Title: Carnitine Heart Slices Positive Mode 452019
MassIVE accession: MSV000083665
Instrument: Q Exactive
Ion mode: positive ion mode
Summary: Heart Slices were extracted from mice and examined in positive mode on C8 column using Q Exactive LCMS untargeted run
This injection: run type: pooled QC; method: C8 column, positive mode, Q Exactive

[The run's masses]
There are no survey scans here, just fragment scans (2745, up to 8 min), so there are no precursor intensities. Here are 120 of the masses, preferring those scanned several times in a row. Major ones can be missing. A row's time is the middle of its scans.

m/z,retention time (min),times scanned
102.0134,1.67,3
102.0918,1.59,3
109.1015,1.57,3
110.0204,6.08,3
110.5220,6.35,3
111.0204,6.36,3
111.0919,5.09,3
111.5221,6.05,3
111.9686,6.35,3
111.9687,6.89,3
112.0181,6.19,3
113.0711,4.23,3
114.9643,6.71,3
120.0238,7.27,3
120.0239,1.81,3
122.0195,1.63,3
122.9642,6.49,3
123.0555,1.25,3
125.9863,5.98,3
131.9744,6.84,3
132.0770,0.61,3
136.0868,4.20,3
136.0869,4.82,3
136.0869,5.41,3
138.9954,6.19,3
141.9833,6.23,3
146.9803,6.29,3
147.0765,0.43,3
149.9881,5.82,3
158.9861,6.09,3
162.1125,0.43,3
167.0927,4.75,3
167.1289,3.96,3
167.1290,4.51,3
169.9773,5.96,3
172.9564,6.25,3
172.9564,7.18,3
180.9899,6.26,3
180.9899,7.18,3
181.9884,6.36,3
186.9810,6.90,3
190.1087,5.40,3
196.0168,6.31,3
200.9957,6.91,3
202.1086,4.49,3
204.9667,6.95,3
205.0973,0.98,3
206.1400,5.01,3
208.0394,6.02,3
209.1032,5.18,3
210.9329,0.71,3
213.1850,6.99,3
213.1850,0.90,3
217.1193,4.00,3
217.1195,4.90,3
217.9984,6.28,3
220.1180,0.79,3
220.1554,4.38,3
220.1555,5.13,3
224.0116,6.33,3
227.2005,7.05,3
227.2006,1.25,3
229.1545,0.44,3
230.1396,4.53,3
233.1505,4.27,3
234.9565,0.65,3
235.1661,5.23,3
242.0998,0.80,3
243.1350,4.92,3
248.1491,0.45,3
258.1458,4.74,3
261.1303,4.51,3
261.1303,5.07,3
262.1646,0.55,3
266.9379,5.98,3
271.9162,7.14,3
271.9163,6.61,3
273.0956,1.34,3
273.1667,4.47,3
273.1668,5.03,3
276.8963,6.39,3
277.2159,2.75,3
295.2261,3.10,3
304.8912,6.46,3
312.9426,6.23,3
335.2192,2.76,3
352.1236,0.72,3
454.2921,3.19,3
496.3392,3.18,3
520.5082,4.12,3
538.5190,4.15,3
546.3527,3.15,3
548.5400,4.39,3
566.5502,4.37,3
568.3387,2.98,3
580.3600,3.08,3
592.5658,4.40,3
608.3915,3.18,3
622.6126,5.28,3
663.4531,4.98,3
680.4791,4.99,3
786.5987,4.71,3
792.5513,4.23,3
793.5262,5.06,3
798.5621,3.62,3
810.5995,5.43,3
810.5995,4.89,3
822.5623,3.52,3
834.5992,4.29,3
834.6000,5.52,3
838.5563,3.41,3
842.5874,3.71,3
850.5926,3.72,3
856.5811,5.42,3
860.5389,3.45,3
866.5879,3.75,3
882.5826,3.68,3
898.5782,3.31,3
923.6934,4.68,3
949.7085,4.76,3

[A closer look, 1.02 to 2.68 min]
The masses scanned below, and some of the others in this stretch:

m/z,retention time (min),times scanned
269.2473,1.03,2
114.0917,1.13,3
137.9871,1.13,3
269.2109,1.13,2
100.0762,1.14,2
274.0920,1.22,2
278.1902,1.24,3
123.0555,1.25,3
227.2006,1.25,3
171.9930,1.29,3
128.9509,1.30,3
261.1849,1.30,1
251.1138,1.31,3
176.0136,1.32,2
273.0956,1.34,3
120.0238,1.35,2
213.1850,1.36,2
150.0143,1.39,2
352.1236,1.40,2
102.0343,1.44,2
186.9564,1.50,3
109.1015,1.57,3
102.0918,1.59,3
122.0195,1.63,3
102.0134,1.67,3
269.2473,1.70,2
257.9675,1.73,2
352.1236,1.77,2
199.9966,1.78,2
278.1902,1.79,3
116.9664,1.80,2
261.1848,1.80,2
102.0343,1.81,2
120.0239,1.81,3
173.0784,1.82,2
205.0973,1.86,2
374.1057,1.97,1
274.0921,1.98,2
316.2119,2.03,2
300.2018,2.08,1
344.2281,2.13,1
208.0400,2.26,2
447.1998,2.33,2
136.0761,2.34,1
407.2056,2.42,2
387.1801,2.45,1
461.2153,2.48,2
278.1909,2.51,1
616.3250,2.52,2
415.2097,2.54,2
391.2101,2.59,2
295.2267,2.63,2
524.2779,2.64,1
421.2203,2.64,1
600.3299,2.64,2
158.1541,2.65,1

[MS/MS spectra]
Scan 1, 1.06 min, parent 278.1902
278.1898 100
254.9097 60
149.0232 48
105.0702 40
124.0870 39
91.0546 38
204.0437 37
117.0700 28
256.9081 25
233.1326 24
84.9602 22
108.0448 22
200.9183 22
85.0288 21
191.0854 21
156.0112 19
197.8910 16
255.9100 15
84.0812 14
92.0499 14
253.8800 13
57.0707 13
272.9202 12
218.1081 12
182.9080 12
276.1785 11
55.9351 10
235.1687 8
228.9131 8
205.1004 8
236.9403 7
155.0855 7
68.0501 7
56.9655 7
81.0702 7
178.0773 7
Composition C20H24N+; not identified further. Some main peaks are unassigned, so the spectrum may be mixed.

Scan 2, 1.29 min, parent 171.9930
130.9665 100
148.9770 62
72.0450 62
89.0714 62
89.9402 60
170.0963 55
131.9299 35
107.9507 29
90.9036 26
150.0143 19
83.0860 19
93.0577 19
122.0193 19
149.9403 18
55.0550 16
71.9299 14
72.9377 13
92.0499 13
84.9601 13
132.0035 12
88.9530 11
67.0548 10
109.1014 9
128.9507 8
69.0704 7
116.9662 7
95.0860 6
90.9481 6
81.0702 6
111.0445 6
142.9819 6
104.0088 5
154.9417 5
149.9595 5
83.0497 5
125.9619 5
Reads as inorganic or metal-containing ion. A better scan would help confirm this. Confidence 0.78.

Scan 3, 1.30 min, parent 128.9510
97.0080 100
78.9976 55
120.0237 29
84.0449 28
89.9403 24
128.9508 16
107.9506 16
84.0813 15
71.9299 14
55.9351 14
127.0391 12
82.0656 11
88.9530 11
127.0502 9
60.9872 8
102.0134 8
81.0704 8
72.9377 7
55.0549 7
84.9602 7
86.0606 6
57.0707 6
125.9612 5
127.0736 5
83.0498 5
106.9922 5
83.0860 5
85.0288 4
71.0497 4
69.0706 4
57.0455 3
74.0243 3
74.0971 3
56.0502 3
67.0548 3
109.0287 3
Formula: undetermined. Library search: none.

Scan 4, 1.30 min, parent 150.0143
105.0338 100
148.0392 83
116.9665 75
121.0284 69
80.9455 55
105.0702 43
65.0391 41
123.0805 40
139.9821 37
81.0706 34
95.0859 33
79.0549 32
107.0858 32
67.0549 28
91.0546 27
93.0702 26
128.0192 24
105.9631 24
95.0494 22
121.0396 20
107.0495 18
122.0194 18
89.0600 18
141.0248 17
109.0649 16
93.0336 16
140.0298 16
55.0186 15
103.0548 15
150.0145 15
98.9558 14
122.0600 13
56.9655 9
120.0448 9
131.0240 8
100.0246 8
Precursor loses CO to 122.0194. Formula: undetermined. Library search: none.

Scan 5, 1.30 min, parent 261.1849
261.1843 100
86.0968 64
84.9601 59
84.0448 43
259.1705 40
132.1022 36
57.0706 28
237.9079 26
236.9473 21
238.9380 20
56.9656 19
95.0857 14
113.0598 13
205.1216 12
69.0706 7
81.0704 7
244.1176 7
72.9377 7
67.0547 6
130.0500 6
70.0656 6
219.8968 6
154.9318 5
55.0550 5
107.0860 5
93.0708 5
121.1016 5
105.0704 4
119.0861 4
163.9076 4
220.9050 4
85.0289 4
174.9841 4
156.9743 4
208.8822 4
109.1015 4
Small ions: 121.1016 C9H13+, 119.0861 C9H11+, 113.0598 C6H9O2+, 109.1015 C8H13+, 107.0860 C8H11+, 105.0704 C8H9+, 95.0857 C7H11+, 93.0708 C7H9+, 86.0968 C5H12N+, 85.0289 C4H5O2+, 81.0704 C6H9+, 70.0656 C4H8N+, 69.0706 C5H9+, 67.0547 C5H7+, 57.0706 C4H9+, 55.0550 C4H7+. Formula: undetermined. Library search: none.

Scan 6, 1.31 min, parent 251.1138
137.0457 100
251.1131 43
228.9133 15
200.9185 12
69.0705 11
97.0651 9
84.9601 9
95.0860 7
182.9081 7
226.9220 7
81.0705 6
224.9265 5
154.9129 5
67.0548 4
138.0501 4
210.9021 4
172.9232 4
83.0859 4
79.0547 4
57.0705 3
Best ion formula, uncertain: C11H15N4O3+. A better scan would help confirm this. Confidence 0.72.
Annotated peaks: 67.0548 C5H7+ | 69.0705 C5H9+ | 81.0705 C6H9+ | 95.0860 C7H11+ | 97.0651 C6H9O+ | 137.0457 C5H5N4O+ | 251.1131 precursor

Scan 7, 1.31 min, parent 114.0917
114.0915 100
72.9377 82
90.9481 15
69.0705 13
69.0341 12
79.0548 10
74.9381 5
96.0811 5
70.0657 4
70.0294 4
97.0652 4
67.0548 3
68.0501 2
Best ion formula, uncertain: C6H12NO+.

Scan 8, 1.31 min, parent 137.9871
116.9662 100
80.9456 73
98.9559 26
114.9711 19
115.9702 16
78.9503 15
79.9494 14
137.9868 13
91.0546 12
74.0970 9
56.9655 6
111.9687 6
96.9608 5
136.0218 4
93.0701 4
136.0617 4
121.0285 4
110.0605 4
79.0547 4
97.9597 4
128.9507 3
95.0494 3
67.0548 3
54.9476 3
Reads as inorganic or metal-containing ion. A better scan would help confirm this. Confidence 0.78.

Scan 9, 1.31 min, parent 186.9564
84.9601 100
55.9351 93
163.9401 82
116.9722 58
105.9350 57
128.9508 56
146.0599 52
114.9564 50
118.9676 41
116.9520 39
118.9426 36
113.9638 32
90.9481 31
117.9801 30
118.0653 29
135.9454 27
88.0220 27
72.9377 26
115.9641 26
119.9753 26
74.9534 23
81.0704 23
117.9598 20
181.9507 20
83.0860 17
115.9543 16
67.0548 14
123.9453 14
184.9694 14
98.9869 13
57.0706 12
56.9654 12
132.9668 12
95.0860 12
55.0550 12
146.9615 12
Reads as inorganic or metal-containing ion. Confidence 0.80.

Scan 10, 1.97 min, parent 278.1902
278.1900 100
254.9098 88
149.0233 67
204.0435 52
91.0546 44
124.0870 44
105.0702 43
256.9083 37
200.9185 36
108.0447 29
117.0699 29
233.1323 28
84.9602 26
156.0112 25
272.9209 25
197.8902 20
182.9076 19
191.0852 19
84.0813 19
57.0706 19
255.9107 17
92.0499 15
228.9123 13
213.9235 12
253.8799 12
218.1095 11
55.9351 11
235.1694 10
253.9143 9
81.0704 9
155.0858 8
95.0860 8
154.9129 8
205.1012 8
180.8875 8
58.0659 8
Composition C20H24N+; not identified further. Some main peaks are unassigned, so the spectrum may be mixed.

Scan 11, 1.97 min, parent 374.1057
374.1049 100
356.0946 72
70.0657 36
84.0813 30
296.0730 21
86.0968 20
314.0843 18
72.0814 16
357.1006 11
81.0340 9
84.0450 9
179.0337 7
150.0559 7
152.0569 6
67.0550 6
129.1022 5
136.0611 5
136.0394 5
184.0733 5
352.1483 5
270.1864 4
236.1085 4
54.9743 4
Likely formula C13H21NO10 ([M+Na]+, ion C13H21NNaO10+). Confidence 0.92.
Ranked candidates for C13H21NO10 [M+Na]+: N-Acetyl-9-O-acetylneuraminic acid, CC(=O)NC1C(O)CC(O)(C(=O)O)OC1C(O)C(O)COC(C)=O (0.16) | CC(=O)NC1C(OC(C)=O)CC(O)(C(=O)O)OC1C(O)C(O)CO (0.14) | 7-O-Acetyl-N-acetylneuraminic acid, CC(=O)NC1C(O)CC(O)(C(=O)O)OC1C(OC(C)=O)C(O)CO (0.07) | CC(=O)NC1C(O)CC(O)(C(=O)O)OC1C(O)C(CO)OC(C)=O (0.04) | other (0.59)
Annotated peaks: 67.0550 C5H7+ | 70.0657 C4H8N+ | 72.0814 C4H10N+ | 81.0340 C5H5O+ | 84.0450 C4H6NO+ | 84.0813 C5H10N+ | 86.0968 C5H12N+ | 136.0394 C7H6NO2+ | 136.0611 C4H10NO4+ | 150.0559 C8H8NO2+ | 179.0337 C9H7O4+ | 314.0843 C11H17NNaO8+ loss of C2H4O2 | 356.0946 C13H19NNaO9+ loss of H2O | 374.1049 precursor

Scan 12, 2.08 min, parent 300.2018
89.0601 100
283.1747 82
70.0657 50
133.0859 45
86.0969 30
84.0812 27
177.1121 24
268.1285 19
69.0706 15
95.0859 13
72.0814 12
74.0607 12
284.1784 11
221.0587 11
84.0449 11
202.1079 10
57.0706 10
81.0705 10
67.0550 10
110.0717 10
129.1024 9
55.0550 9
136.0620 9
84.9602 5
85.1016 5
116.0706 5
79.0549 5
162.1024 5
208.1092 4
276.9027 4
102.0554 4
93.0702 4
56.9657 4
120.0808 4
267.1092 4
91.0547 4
Composition C12H30NO7+; not identified further. Confidence 1.00. Class: Organooxygen compounds.
Annotated peaks: 55.0550 C4H7+ | 57.0706 C4H9+ | 67.0550 C5H7+ | 69.0706 C5H9+ | 79.0549 C6H7+ | 81.0705 C6H9+ | 85.1016 C6H13+ | 89.0601 C4H9O2+ | 95.0859 C7H11+ | 133.0859 C6H13O3+ | 202.1079 C9H16NO4+ | 283.1747 C12H27O7+ loss of NH3

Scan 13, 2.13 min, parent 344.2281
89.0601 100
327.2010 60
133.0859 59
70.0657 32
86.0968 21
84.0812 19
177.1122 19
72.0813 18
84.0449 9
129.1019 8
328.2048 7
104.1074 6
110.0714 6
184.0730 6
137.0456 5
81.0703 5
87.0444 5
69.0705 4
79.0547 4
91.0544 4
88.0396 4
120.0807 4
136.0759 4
Composition C14H34NO8+; not identified further. Confidence 1.00. Class: Organooxygen compounds.
Annotated peaks: 69.0705 C5H9+ | 79.0547 C6H7+ | 81.0703 C6H9+ | 87.0444 C4H7O2+ | 89.0601 C4H9O2+ | 133.0859 C6H13O3+ | 137.0456 C4H9O5+ | 177.1122 C8H17O4+ | 327.2010 C14H31O8+ loss of NH3

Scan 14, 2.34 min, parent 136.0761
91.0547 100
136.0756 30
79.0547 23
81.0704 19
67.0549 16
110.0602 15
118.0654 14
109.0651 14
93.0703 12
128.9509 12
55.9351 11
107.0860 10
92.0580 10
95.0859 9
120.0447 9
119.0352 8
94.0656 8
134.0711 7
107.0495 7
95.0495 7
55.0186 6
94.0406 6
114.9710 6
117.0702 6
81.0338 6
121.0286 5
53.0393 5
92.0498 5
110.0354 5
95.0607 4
Composition C8H10NO+; not identified further. Confidence 1.00.
Annotated peaks: 53.0393 C4H5+ loss of C4H5NO | 55.0186 C3H3O+ loss of C5H7N | 67.0549 C5H7+ loss of C3H3NO | 79.0547 C6H7+ loss of C2H3NO | 81.0338 C5H5O+ loss of C3H5N | 81.0704 C6H9+ loss of C2HNO | 91.0547 C7H7+ loss of CH3NO | 92.0498 C6H6N+ loss of C2H4O | 93.0703 C7H9+ loss of HNCO | 94.0656 C6H8N+ loss of C2H2O | 95.0495 C6H7O+ loss of C2H3N | 107.0495 C7H7O+ loss of CH3N | 109.0651 C7H9O+ loss of HCN | 110.0602 C6H8NO+ loss of C2H2 | 118.0654 C8H8N+ loss of H2O | 120.0447 C7H6NO+ loss of CH4 | 136.0756 precursor

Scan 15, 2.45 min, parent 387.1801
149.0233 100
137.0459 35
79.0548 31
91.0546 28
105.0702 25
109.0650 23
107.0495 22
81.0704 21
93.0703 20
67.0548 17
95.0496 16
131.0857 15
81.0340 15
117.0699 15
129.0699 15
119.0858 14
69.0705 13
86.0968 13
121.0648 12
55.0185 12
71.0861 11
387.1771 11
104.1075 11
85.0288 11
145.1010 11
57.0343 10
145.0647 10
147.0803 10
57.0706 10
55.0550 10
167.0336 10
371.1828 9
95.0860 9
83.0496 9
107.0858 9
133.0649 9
Small ions: 145.1010 C11H13+, 131.0857 C10H11+, 129.0699 C10H9+, 119.0858 C9H11+, 117.0699 C9H9+, 109.0650 C7H9O+, 107.0858 C8H11+, 107.0495 C7H7O+, 105.0702 C8H9+, 104.1075 C5H14NO+, 95.0860 C7H11+, 95.0496 C6H7O+, 93.0703 C7H9+, 91.0546 C7H7+, 86.0968 C5H12N+, 85.0288 C4H5O2+, 83.0496 C5H7O+, 81.0704 C6H9+, 81.0340 C5H5O+, 79.0548 C6H7+, 71.0861 C5H11+, 69.0705 C5H9+, 67.0548 C5H7+, 57.0706 C4H9+, 57.0343 C3H5O+, 55.0550 C4H7+, 55.0185 C3H3O+. Formula: undetermined. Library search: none.

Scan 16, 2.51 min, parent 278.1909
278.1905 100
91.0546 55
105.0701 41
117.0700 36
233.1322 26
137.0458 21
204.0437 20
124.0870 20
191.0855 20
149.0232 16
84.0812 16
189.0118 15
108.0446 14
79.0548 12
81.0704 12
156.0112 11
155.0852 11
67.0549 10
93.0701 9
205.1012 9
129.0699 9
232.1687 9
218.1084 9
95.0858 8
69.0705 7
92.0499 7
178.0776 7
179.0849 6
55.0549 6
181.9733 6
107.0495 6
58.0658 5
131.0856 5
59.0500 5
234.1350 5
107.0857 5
Composition C20H24N+; not identified further. Confidence 1.00. Class: Dibenzocycloheptenes.
Annotated peaks: 55.0549 C4H7+ | 58.0658 C3H8N+ | 67.0549 C5H7+ | 69.0705 C5H9+ | 79.0548 C6H7+ | 81.0704 C6H9+ | 84.0812 C5H10N+ | 91.0546 C7H7+ | 92.0499 C6H6N+ | 93.0701 C7H9+ | 95.0858 C7H11+ | 105.0701 C8H9+ | 107.0857 C8H11+ | 117.0700 C9H9+ | 129.0699 C10H9+ | 131.0856 C10H11+ | 155.0852 C12H11+ | 178.0776 C14H10+• | 191.0855 C15H11+ loss of C5H13N | 205.1012 C16H13+ loss of C4H11N | 233.1322 C18H17+ loss of C2H7N | 278.1905 precursor

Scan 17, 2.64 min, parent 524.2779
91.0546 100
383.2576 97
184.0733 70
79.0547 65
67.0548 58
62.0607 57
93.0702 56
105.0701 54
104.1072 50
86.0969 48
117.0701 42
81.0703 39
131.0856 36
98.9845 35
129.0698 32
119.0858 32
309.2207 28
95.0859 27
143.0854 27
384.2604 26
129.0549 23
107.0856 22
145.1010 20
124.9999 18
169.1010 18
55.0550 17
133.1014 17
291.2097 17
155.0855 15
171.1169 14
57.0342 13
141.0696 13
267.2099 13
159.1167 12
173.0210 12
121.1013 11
Small ions: 171.1169 C13H15+, 169.1010 C13H13+, 159.1167 C12H15+, 155.0855 C12H11+, 145.1010 C11H13+, 143.0854 C11H11+, 141.0696 C11H9+, 133.1014 C10H13+, 131.0856 C10H11+, 129.0698 C10H9+, 129.0549 C6H9O3+, 121.1013 C9H13+, 119.0858 C9H11+, 117.0701 C9H9+, 107.0856 C8H11+, 105.0701 C8H9+, 104.1072 C5H14NO+, 95.0859 C7H11+, 93.0702 C7H9+, 91.0546 C7H7+, 86.0969 C5H12N+, 81.0703 C6H9+, 79.0547 C6H7+, 67.0548 C5H7+, 62.0607 C2H8NO+, 57.0342 C3H5O+, 55.0550 C4H7+. Tentative formulas, best first: C27H43NO7P+ 0.32. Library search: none.

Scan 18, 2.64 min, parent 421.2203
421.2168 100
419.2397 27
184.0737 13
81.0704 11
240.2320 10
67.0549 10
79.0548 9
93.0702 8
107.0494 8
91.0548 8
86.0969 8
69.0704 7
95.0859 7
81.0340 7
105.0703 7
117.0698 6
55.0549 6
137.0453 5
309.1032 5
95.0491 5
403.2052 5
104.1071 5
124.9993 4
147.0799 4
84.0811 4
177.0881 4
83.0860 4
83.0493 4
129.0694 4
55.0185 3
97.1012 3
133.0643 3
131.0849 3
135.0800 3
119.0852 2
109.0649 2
Small ions: 119.0852 C9H11+, 117.0698 C9H9+, 109.0649 C7H9O+, 107.0494 C7H7O+, 105.0703 C8H9+, 104.1071 C5H14NO+, 97.1012 C7H13+, 95.0859 C7H11+, 93.0702 C7H9+, 91.0548 C7H7+, 86.0969 C5H12N+, 84.0811 C5H10N+, 83.0860 C6H11+, 83.0493 C5H7O+, 81.0704 C6H9+, 81.0340 C5H5O+, 79.0548 C6H7+, 69.0704 C5H9+, 67.0549 C5H7+, 55.0549 C4H7+, 55.0185 C3H3O+. Formula: undetermined. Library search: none.

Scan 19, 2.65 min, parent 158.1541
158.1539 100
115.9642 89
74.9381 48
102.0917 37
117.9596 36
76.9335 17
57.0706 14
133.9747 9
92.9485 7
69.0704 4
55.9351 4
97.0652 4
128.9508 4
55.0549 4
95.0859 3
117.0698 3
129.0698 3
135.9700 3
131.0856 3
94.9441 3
Composition C9H20NO+; not identified further. A better scan would help confirm this. Some main peaks are unassigned, so the spectrum may be mixed.

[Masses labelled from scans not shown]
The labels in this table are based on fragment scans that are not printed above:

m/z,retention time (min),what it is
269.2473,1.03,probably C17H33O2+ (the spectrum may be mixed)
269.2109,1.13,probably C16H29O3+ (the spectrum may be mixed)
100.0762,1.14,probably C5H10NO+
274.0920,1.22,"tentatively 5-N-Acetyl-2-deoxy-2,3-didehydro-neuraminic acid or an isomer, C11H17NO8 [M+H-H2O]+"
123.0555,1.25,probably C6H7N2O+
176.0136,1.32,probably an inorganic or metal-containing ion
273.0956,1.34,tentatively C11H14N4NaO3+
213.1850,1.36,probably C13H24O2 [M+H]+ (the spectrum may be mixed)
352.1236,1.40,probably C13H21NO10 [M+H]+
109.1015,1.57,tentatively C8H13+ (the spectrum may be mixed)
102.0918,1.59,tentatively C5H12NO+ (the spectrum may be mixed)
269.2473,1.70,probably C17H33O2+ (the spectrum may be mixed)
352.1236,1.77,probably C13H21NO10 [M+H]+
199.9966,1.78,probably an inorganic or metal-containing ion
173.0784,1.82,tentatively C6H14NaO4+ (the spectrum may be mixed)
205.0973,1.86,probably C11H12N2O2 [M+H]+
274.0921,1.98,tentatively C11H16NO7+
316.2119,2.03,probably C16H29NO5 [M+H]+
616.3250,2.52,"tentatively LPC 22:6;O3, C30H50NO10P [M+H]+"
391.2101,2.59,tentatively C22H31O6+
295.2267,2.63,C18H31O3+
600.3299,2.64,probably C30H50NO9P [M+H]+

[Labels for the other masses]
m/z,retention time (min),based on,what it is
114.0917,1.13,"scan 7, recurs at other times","tentatively C6H12NO+ (perhaps background, or a peak's tail)"
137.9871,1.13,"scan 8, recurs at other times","probably an inorganic or metal-containing ion (perhaps background, or a peak's tail)"
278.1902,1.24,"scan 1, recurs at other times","probably C20H24N+ (the spectrum may be mixed) (perhaps background, or a peak's tail)"
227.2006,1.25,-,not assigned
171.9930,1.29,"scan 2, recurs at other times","probably an inorganic or metal-containing ion (perhaps background, or a peak's tail)"
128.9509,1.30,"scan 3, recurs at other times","not assigned (perhaps background, or a peak's tail)"
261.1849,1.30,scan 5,not assigned
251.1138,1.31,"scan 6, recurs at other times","tentatively C11H15N4O3+ (perhaps background, or a peak's tail)"
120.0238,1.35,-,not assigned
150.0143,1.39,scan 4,not assigned
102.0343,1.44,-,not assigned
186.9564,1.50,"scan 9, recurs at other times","probably an inorganic or metal-containing ion (perhaps background, or a peak's tail)"
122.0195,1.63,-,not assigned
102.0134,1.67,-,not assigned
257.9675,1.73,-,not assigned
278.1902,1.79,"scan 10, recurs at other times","probably C20H24N+ (the spectrum may be mixed) (perhaps background, or a peak's tail)"
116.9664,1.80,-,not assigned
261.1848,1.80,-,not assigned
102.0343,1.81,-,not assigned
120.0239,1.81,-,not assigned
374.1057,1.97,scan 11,probably C13H21NO10 [M+Na]+
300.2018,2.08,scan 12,C12H30NO7+
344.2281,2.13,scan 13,C14H34NO8+
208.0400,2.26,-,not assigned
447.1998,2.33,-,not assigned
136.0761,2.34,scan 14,C8H10NO+
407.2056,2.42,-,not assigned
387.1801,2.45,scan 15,not assigned
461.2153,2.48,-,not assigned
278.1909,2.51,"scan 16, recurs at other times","C20H24N+ (perhaps background, or a peak's tail)"
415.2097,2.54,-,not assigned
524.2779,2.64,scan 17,not assigned
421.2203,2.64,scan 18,not assigned
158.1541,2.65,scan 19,probably C9H20NO+ (the spectrum may be mixed)